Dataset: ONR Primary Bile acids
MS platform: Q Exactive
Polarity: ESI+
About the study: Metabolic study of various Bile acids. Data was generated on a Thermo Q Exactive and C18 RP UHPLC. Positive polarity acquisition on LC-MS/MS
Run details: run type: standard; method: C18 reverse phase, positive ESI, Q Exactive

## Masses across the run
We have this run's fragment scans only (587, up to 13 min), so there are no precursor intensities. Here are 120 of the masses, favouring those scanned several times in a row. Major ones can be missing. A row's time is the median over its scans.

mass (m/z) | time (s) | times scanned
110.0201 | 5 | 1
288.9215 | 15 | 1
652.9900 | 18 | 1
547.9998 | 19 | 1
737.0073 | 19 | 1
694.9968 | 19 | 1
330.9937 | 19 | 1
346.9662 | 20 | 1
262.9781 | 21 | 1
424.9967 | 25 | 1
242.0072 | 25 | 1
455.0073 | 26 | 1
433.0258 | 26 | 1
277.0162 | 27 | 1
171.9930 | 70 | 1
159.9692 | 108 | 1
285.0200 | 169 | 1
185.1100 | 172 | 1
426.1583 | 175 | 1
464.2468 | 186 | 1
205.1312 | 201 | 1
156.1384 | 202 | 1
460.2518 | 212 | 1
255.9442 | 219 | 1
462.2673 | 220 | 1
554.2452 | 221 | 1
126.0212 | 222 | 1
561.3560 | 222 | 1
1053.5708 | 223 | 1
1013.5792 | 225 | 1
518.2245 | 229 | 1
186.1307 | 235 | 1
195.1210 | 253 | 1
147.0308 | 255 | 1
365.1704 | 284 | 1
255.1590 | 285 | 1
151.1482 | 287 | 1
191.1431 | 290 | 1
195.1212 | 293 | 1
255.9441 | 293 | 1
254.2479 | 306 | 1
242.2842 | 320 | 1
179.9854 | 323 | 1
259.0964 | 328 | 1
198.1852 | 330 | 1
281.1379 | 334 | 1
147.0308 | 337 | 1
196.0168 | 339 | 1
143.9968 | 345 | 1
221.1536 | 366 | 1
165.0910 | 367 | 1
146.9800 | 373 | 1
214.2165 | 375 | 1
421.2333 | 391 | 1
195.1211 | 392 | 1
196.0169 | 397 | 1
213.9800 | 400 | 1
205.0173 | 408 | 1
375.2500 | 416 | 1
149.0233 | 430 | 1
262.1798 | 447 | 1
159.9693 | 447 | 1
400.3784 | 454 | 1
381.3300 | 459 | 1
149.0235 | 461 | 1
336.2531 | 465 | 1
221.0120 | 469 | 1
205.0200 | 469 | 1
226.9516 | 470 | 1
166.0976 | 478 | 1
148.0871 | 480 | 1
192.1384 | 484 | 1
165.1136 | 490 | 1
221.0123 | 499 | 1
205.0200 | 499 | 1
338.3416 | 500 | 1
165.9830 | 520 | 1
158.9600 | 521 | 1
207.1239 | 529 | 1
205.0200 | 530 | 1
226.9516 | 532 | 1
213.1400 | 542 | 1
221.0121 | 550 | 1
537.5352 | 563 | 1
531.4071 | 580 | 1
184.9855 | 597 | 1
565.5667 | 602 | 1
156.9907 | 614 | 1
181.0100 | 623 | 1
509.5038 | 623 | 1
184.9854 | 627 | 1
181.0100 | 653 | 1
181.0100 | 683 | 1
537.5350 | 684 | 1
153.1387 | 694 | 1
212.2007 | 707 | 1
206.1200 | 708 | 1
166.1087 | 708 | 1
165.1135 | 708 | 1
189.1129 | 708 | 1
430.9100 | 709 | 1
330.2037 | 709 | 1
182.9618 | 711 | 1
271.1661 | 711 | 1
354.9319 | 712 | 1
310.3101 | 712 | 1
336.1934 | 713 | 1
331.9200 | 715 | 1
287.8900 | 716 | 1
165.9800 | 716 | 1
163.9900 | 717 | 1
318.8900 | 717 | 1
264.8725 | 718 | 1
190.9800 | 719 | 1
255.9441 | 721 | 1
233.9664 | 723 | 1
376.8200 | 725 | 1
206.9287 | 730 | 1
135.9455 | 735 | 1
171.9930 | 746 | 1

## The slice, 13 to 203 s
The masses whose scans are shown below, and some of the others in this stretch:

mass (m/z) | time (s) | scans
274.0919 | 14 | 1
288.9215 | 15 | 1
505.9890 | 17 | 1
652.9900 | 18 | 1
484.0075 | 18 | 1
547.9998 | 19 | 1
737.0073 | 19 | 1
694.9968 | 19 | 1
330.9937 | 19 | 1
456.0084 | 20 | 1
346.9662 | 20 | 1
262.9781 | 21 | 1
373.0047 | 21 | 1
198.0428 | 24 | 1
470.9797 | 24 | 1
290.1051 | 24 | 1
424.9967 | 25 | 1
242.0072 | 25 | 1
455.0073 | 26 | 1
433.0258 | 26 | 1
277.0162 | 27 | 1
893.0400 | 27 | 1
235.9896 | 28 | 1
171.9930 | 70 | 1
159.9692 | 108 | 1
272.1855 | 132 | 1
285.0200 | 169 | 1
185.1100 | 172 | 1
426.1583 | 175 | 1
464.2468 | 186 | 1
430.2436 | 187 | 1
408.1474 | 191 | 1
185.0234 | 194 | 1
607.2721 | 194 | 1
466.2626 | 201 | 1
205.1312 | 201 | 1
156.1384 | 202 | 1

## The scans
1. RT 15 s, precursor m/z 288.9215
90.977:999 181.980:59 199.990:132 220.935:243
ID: Reads as inorganic or metal-containing ion.

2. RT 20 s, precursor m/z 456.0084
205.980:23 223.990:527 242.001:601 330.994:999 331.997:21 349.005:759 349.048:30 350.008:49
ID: Candidate ion formulas, none certain: C17H15ClN3O6S2+ 0.49.

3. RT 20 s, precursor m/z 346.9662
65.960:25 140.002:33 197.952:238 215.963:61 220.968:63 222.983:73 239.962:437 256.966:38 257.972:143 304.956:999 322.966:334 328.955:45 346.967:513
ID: Reads as inorganic or metal-containing ion.

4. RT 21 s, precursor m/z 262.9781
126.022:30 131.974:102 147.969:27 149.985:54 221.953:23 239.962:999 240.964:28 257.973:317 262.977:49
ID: Reads as inorganic or metal-containing ion.

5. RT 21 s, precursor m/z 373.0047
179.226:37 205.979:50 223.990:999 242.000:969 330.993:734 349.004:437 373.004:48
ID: Precursor loses C2H2O to 330.993. Candidate ion formulas, none certain: C17H10ClN2O4S+ 0.42.

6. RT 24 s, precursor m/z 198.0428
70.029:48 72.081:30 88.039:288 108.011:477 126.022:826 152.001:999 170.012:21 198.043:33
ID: Likely formula C5H11NO5S ([M+H]+, ion C5H12NO5S+).
Possible structures for C5H11NO5S [M+H]+ (probability):
  0.17 CCOC(=O)NCCS(=O)(=O)O (in silico)
  0.83 none of these
Peaks:
  70.029 C3H4NO+
  88.039 C3H6NO2+
  108.011 C2H6NO2S+
  126.022 C2H8NO3S+
  152.001 C3H6NO4S+
  198.043 C5H12NO5S+ precursor

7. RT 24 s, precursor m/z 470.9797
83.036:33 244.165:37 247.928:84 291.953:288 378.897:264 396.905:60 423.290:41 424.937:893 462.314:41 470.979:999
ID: Reads as inorganic or metal-containing ion.

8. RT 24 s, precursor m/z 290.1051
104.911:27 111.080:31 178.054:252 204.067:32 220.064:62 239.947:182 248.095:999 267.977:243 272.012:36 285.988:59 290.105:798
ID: Precursor loses C2H2O to 248.095. Candidate ion formulas, none certain: C12H20NO5S+ 0.27.

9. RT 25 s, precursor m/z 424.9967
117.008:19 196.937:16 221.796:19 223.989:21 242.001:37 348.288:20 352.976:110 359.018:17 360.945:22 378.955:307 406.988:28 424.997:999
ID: Ion formula probably C17H11N2NaO6PS+.
Peaks:
  359.018 C17H9N2NaO4P+
  424.997 C17H11N2NaO6PS+ precursor

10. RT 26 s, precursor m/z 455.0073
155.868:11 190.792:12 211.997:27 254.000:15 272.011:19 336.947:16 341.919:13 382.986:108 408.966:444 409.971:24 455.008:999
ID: Reads as inorganic or metal-containing ion.

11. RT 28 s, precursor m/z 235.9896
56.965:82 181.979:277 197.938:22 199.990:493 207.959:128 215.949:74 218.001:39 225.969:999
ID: Reads as inorganic or metal-containing ion.

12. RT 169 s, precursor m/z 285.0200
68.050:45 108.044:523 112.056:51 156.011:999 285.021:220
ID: Likely Sulfaclozine, Nc1ccc(S(=O)(=O)Nc2cncc(Cl)n2)cc1 or a close isomer (C10H9ClN4O2S, [M+H]+).
Possible structures for C10H9ClN4O2S [M+H]+ (probability):
  0.48 Sulfaclozine, Nc1ccc(S(=O)(=O)Nc2cncc(Cl)n2)cc1
  0.32 Sulfachloropyridazine, Nc1ccc(S(=O)(=O)Nc2ccc(Cl)nn2)cc1
  0.20 none of these
Peaks:
  68.050 C4H6N+
  108.044 C6H6NO+
  156.011 C6H6NO2S+
  285.021 C10H10ClN4O2S+ precursor

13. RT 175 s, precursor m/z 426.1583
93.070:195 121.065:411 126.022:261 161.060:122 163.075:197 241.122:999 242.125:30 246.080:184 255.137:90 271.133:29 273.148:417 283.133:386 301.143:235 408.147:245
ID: The ion is C20H28NO7S+.
Peaks:
  93.070 C7H9+
  121.065 C8H9O+
  126.022 C2H8NO3S+
  161.060 C10H9O2+
  163.075 C10H11O2+
  241.122 C16H17O2+
  246.080 C10H16NO4S+
  273.148 C17H21O3+
  283.133 C18H19O3+
  301.143 C18H21O4+
  408.147 C20H26NO6S+

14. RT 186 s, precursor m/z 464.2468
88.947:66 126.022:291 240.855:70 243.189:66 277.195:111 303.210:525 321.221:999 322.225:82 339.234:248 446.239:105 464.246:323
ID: The ion is C25H38NO5S+.
Peaks:
  126.022 C2H8NO3S+
  277.195 C21H25+
  303.210 C23H27+
  321.221 C23H29O+
  339.234 C20H35O2S+
  464.246 C25H38NO5S+ precursor

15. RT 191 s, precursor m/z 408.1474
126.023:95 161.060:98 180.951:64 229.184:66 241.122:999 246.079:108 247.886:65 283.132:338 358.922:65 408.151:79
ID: Ion formula probably C20H26NO6S+. This ion alone may not settle the call.
Peaks:
  126.023 C2H8NO3S+
  161.060 C10H9O2+
  241.122 C16H17O2+
  246.079 C10H16NO4S+
  283.132 C18H19O3+
  408.151 C20H26NO6S+ precursor

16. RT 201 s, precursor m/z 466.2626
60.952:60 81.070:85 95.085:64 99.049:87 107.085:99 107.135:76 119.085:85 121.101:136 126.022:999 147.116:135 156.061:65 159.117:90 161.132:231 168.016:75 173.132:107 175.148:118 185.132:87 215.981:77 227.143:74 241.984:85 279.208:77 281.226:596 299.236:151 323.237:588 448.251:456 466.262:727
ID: The ion is C25H40NO5S+.
Peaks:
  81.070 C6H9+
  95.085 C7H11+
  107.085 C8H11+
  119.085 C9H11+
  121.101 C9H13+
  126.022 C2H8NO3S+
  147.116 C11H15+
  159.117 C12H15+
  161.132 C12H17+
  173.132 C13H17+
  175.148 C13H19+
  185.132 C14H17+
  227.143 C16H19O+
  281.226 C21H29+
  299.236 C21H31O+
  323.237 C23H31O+
  448.251 C25H38NO4S+
  466.262 C25H40NO5S+ precursor

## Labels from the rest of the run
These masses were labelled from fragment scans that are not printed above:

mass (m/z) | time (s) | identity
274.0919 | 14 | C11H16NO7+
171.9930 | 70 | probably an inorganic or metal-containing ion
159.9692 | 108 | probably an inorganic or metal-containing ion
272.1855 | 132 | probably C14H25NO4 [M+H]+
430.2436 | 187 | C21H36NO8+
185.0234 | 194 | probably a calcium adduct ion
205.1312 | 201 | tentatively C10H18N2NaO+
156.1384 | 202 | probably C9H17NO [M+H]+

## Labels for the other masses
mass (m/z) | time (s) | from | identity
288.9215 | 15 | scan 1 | probably an inorganic or metal-containing ion
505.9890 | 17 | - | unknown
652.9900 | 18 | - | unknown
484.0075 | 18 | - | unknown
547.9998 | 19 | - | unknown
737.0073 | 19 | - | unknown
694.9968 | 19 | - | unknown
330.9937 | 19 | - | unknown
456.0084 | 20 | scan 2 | unknown
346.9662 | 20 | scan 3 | probably an inorganic or metal-containing ion
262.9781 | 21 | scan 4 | probably an inorganic or metal-containing ion
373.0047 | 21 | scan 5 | unknown
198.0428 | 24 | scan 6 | probably C5H11NO5S [M+H]+
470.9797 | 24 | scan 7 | probably an inorganic or metal-containing ion
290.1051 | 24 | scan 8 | unknown
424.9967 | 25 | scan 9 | tentatively C17H11N2NaO6PS+
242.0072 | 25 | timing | probably [M+2Na-H]+ of the molecule that gives 198.0428 (C5H11NO5S)
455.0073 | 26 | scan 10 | probably an inorganic or metal-containing ion
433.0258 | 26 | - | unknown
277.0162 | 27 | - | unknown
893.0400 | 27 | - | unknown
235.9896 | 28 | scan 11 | probably an inorganic or metal-containing ion
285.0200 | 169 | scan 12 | likely Sulfaclozine or an isomer, C10H9ClN4O2S [M+H]+, often an added standard
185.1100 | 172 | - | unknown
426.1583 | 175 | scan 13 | C20H28NO7S+
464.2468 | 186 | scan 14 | C25H38NO5S+
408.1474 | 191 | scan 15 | tentatively C20H26NO6S+
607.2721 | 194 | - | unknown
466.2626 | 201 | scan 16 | C25H40NO5S+

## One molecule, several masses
- At 24 s, 2 masses probably come from one molecule, C5H11NO5S: 198.0428 [M+H]+ and 242.0072 [M+2Na-H]+.